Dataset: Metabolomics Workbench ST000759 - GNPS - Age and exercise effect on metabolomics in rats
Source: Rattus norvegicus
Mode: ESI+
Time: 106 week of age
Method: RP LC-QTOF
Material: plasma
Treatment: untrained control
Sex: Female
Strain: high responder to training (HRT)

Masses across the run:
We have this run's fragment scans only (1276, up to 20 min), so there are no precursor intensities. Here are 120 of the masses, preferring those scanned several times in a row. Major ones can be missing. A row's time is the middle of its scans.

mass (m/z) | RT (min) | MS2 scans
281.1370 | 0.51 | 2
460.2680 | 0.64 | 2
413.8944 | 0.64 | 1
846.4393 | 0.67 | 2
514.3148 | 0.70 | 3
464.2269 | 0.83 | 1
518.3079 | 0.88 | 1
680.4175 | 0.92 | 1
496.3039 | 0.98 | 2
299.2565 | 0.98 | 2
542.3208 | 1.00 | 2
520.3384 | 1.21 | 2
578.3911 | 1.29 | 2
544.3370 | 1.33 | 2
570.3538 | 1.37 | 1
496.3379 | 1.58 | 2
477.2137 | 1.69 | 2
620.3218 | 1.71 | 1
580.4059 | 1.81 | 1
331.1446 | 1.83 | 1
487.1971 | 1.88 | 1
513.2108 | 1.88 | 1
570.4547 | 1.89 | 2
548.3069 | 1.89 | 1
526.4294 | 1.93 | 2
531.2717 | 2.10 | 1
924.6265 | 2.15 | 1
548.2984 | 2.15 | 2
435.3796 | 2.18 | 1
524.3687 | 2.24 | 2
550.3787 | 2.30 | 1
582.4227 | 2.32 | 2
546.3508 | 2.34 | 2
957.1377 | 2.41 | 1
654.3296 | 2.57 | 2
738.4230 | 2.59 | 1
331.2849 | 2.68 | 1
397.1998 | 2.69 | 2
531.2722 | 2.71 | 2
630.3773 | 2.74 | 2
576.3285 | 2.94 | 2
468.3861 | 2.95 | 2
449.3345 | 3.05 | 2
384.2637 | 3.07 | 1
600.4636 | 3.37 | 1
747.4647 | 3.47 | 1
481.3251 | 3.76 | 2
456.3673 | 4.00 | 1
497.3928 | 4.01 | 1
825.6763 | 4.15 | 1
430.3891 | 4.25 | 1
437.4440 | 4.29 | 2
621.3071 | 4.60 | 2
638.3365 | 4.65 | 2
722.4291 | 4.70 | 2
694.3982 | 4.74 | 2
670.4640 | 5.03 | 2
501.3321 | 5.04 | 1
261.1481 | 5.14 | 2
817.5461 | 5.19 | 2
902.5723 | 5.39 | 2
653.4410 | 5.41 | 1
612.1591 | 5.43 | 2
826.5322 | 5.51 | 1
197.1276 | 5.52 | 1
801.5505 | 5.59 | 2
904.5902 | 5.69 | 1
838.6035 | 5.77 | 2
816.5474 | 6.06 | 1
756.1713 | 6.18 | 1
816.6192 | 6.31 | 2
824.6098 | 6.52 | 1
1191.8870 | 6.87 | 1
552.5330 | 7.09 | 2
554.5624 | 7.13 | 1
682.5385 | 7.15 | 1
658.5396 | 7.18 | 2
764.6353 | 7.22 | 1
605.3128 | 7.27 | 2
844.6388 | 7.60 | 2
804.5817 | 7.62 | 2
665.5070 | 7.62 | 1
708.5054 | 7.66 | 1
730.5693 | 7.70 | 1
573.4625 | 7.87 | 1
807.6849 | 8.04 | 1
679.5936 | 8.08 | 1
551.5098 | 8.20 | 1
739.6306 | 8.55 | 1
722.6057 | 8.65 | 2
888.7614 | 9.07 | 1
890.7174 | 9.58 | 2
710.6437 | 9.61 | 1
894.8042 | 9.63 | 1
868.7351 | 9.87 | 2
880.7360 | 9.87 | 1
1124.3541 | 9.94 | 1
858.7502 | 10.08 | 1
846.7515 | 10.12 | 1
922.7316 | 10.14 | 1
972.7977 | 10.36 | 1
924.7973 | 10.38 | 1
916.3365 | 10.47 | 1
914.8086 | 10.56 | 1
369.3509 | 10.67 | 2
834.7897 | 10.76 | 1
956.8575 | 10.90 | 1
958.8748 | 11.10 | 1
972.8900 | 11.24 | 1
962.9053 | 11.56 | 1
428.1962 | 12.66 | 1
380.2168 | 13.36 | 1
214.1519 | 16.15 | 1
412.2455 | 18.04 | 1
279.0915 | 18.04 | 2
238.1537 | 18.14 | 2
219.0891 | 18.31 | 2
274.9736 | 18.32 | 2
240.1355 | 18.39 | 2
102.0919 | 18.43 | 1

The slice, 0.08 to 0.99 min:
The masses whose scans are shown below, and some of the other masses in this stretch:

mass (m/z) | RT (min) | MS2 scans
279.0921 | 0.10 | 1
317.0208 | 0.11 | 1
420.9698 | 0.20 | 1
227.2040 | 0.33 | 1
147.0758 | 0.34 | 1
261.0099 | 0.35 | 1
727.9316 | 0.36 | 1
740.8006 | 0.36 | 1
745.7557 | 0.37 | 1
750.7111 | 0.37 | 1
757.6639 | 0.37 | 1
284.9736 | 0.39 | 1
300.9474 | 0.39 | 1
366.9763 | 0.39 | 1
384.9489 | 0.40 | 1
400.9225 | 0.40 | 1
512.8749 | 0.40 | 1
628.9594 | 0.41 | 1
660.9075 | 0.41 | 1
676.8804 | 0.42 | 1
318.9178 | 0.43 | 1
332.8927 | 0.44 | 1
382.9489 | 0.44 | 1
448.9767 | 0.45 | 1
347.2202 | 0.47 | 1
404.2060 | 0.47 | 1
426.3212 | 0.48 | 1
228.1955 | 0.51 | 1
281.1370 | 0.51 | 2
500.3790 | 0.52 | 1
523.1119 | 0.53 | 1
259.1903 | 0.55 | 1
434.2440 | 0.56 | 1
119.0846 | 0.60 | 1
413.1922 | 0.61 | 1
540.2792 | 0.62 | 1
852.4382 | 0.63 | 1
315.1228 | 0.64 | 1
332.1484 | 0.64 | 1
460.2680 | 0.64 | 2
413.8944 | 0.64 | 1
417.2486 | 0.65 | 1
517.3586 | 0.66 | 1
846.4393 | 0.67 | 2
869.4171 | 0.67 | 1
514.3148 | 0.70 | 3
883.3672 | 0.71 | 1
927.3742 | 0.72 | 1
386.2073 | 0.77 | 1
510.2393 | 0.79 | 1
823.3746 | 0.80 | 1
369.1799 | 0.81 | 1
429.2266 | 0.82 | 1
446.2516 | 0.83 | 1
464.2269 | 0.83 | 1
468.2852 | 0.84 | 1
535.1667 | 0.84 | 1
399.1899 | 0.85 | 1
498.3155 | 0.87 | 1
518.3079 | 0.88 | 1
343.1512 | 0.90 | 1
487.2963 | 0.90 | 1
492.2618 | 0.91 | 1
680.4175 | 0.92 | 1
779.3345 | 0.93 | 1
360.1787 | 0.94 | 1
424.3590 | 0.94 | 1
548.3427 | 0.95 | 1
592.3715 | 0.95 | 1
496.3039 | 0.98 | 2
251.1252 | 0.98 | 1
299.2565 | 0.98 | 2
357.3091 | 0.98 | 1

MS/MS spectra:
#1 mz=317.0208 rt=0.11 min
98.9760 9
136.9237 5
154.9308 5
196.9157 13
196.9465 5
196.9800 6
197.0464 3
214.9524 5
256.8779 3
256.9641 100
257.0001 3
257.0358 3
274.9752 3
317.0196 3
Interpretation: Reads as inorganic or metal-containing ion. Confidence 0.80.

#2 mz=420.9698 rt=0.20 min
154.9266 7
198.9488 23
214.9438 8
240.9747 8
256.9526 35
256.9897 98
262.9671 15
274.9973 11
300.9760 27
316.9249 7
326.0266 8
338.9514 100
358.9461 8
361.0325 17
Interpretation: Reads as inorganic or metal-containing ion. Confidence 0.65.

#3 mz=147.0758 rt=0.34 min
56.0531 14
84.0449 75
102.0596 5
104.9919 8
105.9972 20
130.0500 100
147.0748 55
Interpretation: Precursor loses NH3 to 130.0500. Small ions: 130.0500 C5H8NO3+, 84.0449 C4H6NO+.

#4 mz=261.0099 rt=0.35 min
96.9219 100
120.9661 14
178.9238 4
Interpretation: Reads as inorganic or metal-containing ion. Confidence 0.80.

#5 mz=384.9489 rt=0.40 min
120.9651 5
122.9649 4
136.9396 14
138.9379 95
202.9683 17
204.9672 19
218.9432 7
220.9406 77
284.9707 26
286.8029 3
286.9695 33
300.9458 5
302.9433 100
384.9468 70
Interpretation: Reads as inorganic or metal-containing ion. Confidence 0.80.

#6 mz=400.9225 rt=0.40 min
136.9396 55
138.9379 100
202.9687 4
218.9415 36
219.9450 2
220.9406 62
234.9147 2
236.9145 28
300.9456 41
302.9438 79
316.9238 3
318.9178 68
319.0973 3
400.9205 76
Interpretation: Reads as inorganic or metal-containing ion. Confidence 0.80.

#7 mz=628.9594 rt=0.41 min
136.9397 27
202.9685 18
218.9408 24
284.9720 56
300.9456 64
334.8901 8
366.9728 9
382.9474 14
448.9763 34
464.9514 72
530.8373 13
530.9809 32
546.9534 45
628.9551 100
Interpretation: Reads as inorganic or metal-containing ion. Confidence 0.80.

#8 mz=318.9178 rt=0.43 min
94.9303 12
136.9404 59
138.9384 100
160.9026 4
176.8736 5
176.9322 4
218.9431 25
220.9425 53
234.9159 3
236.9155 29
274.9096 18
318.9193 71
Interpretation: Reads as inorganic or metal-containing ion. Confidence 0.80.

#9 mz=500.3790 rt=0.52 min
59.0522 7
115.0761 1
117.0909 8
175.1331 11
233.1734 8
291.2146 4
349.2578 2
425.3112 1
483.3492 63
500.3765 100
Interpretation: Ion formula probably C24H54NO9+. A better scan would help confirm this.

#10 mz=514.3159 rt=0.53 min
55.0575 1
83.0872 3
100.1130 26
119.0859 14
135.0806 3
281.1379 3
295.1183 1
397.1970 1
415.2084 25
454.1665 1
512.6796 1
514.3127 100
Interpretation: Small ions: 135.0806 C9H11O+, 119.0859 C9H11+.

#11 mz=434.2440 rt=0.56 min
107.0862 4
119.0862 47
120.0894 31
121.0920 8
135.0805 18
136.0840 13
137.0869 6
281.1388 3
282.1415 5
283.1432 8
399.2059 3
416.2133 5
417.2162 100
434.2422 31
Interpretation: Ion formula probably C26H32N3O3+. A better scan would help confirm this. Confidence 0.72.
Peak formulas, by exact mass:
- 434.2422 C26H32N3O3+ (precursor)
- 417.2162 C26H29N2O3+ (loss of NH3)
- 283.1432 C17H19N2O2+
- 135.0805 C9H11O+
- 119.0862 C9H11+

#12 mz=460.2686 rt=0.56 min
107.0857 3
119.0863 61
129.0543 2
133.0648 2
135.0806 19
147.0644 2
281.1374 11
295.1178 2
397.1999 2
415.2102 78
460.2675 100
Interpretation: Ion formula probably C26H38NO6+. Confidence 0.59.
Peak formulas, by exact mass:
- 460.2675 C26H38NO6+ (precursor)
- 415.2102 C24H31O6+ (loss of C2H7N)
- 281.1374 C15H21O5+
- 135.0806 C9H11O+
- 119.0863 C9H11+

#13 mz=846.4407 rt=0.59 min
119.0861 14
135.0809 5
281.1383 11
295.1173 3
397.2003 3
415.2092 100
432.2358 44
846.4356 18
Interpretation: Small ions: 135.0809 C9H11O+, 119.0861 C9H11+.

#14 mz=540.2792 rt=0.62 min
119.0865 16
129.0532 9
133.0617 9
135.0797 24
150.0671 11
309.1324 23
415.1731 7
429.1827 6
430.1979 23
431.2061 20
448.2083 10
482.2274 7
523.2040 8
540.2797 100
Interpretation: Unassigned.

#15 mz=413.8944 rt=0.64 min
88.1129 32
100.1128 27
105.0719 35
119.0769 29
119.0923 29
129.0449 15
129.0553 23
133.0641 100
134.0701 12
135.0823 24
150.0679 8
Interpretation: Reads as inorganic or metal-containing ion. A better scan would help confirm this. Confidence 0.68.

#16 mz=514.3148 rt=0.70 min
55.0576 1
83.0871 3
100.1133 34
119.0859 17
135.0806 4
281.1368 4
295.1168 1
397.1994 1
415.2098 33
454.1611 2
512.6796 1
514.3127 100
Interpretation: Small ions: 135.0806 C9H11O+, 119.0859 C9H11+.

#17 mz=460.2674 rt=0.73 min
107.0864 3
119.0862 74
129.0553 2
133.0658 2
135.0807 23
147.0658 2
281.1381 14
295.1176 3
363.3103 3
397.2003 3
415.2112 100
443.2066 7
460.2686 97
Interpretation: Ion formula probably C26H38NO6+. Confidence 0.59.
Peak formulas, by exact mass:
- 460.2686 C26H38NO6+ (precursor)
- 415.2112 C24H31O6+ (loss of C2H7N)
- 281.1381 C15H21O5+
- 135.0807 C9H11O+
- 119.0862 C9H11+

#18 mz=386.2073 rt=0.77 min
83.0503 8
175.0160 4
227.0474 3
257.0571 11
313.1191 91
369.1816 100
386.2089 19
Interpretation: Ion formula probably C19H33NO5P+. Confidence 0.57.
Peak formulas, by exact mass:
- 386.2089 C19H33NO5P+ (precursor)
- 369.1816 C19H30O5P+ (loss of NH3)
- 313.1191 C15H22O5P+ (loss of C4H11N)
- 257.0571 C11H14O5P+

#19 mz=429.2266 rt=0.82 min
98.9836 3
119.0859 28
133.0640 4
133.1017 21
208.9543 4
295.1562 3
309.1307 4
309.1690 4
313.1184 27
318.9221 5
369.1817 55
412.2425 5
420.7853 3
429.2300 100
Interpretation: Small ions: 133.1017 C10H13+, 119.0859 C9H11+.

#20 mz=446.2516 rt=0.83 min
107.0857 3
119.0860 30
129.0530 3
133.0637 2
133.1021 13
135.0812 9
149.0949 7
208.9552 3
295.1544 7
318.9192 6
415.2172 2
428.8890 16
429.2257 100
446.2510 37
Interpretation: Ion formula probably C25H36NO6+. This ion alone may not settle the call. Confidence 0.54.
Peak formulas, by exact mass:
- 446.2510 C25H36NO6+ (precursor)
- 429.2257 C25H33O6+ (loss of NH3)
- 295.1544 C16H23O5+
- 135.0812 C9H11O+
- 133.1021 C10H13+
- 119.0860 C9H11+

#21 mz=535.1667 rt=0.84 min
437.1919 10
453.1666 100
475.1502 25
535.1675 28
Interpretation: Ranked ion formulas (unconfirmed): C25H33ClNaO9+, score 0.10.

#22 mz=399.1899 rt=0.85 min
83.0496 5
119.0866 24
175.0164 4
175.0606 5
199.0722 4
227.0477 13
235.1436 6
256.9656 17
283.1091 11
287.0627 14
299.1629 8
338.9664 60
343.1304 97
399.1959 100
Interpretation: Precursor loses C4H8 to 343.1304. Small ions: 83.0496 C5H7O+.

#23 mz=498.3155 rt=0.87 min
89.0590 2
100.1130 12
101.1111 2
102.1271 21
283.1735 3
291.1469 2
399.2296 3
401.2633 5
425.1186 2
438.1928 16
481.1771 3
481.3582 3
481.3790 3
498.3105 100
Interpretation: Small ions: 102.1271 C6H16N+, 100.1130 C6H14N+, 89.0590 C4H9O2+.

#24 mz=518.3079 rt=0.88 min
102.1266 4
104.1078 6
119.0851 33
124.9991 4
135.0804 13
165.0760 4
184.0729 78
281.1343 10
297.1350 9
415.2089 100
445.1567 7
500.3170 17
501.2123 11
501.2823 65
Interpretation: Precursor loses NH3 to 501.2823. Small ions: 119.0851 C9H11+, 104.1078 C5H14NO+. Ranked ion formulas (unconfirmed): C27H45NNaO7+, score 0.12.

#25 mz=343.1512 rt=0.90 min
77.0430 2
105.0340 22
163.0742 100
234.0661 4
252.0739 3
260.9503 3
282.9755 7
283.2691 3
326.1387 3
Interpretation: Ion formula probably C20H23O5+. This ion alone may not settle the call.

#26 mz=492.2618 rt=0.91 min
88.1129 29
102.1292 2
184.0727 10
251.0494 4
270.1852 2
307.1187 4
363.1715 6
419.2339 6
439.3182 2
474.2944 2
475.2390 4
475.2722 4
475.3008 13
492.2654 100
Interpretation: Precursor loses NH3 to 475.2390. Small ions: 88.1129 C5H14N+.

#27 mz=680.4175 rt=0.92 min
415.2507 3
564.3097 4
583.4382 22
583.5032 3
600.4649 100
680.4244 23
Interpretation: Precursor loses SO3 to 600.4649. Ranked ion formulas (unconfirmed): C37H62NO8S+, score 0.10.

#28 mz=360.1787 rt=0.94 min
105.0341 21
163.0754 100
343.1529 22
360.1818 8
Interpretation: [M+NH4]+ of C20H22O5; a weak lead is Di(propylene glycol) dibenzoate, CC(COCC(C)OC(=O)c1ccccc1)OC(=O)c1ccccc1 or something close to it. Confidence 0.58.
Ranked candidates for C20H22O5 [M+NH4]+:
- 0.40 Di(propylene glycol) dibenzoate, CC(COCC(C)OC(=O)c1ccccc1)OC(=O)c1ccccc1
- 0.08 3-(3-benzoyloxypropoxy)propyl benzoate, O=C(OCCCOCCCOC(=O)c1ccccc1)c1ccccc1
- 0.04 2-(2-benzoyloxypropoxy)propyl benzoate, CC(COC(=O)c1ccccc1)OCC(C)OC(=O)c1ccccc1
- 0.03 2-(1-benzoyloxypropan-2-yloxy)propyl benzoate, CC(COC(=O)c1ccccc1)OC(C)COC(=O)c1ccccc1
- 0.45 something else
Peak formulas, by exact mass:
- 360.1818 C20H26NO5+ (precursor)
- 343.1529 C20H23O5+ (loss of NH3)
- 163.0754 C10H11O2+
- 105.0341 C7H5O+

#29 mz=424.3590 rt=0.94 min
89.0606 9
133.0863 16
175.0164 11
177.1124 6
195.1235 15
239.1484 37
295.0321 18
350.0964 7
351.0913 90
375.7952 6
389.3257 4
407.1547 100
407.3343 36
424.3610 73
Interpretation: Ion formula probably C22H50NO6+.

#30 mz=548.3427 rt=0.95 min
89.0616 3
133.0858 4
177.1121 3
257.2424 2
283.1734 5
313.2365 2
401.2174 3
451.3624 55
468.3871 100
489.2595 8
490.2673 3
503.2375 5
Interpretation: Ion formula probably C24H54NO10S+.

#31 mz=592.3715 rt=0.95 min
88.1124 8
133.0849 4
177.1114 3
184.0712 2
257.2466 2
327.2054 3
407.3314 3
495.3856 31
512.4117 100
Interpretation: Ion formula probably C26H58NO11S+.

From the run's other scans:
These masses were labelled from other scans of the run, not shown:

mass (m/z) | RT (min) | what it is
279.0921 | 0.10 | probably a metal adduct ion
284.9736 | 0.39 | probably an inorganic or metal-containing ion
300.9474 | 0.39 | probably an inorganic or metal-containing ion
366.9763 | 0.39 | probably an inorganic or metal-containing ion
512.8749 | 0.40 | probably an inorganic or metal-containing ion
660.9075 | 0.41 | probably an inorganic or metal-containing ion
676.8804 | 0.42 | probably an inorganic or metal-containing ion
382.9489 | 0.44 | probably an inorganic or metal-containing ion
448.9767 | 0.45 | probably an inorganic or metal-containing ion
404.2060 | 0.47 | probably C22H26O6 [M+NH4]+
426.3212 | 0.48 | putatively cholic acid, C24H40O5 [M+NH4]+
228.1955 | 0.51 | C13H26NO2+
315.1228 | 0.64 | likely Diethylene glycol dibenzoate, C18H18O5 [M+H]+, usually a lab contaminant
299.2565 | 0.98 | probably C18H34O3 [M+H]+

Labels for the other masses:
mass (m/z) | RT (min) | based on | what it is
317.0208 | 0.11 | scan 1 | probably an inorganic or metal-containing ion
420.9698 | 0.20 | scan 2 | probably an inorganic or metal-containing ion
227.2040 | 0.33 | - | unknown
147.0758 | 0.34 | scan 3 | unknown
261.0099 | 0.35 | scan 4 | probably an inorganic or metal-containing ion
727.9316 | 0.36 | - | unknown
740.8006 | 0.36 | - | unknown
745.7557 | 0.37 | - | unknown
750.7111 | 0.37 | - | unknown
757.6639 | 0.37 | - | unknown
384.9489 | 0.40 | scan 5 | probably an inorganic or metal-containing ion
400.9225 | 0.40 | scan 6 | probably an inorganic or metal-containing ion
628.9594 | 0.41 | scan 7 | probably an inorganic or metal-containing ion
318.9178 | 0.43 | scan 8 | probably an inorganic or metal-containing ion
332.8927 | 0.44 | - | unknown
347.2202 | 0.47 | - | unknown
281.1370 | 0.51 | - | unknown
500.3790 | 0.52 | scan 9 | tentatively C24H54NO9+
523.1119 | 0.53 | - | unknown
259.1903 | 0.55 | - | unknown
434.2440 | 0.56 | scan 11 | tentatively C26H32N3O3+
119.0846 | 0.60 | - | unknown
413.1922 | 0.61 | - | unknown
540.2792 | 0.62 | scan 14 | unknown
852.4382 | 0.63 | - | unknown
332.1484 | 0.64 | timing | probably [M+NH4]+ of the molecule that gives 315.1228 (likely Diethylene glycol dibenzoate), usually a lab contaminant
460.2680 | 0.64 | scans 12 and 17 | tentatively C26H38NO6+
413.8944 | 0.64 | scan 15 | probably an inorganic or metal-containing ion
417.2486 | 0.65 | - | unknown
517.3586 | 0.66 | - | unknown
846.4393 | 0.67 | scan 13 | unknown
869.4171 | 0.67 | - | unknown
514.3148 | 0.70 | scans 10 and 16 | unknown
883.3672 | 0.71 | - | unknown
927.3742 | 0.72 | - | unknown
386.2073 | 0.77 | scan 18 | tentatively C19H33NO5P+
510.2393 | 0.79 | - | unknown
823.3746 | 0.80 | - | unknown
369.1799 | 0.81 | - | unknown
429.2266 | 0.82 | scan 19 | unknown
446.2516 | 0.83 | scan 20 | tentatively C25H36NO6+
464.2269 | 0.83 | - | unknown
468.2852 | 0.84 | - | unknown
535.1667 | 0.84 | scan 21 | unknown
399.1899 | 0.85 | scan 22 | unknown
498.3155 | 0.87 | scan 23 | unknown
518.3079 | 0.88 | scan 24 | unknown
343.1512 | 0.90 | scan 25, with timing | probably [M+H]+ of the molecule that gives 360.1787 (tentatively Di(propylene glycol) dibenzoate or an isomer), usually a lab contaminant
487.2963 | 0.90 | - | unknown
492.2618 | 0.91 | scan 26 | unknown
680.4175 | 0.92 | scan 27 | unknown
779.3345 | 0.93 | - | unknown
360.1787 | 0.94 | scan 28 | tentatively Di(propylene glycol) dibenzoate or an isomer, C20H22O5 [M+NH4]+, usually a lab contaminant
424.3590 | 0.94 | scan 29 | tentatively C22H50NO6+
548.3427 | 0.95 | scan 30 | tentatively C24H54NO10S+
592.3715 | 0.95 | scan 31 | tentatively C26H58NO11S+
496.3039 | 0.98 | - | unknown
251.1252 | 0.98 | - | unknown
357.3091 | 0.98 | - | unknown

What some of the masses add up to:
- At 0.64 min, 2 masses probably come from one molecule, likely Diethylene glycol dibenzoate (C18H18O5), usually a lab contaminant: 315.1228 [M+H]+ and 332.1484 [M+NH4]+.
- At 0.94 min, 2 masses probably come from one molecule, tentatively Di(propylene glycol) dibenzoate or an isomer (C20H22O5), usually a lab contaminant: 360.1787 [M+NH4]+ and 343.1512 [M+H]+.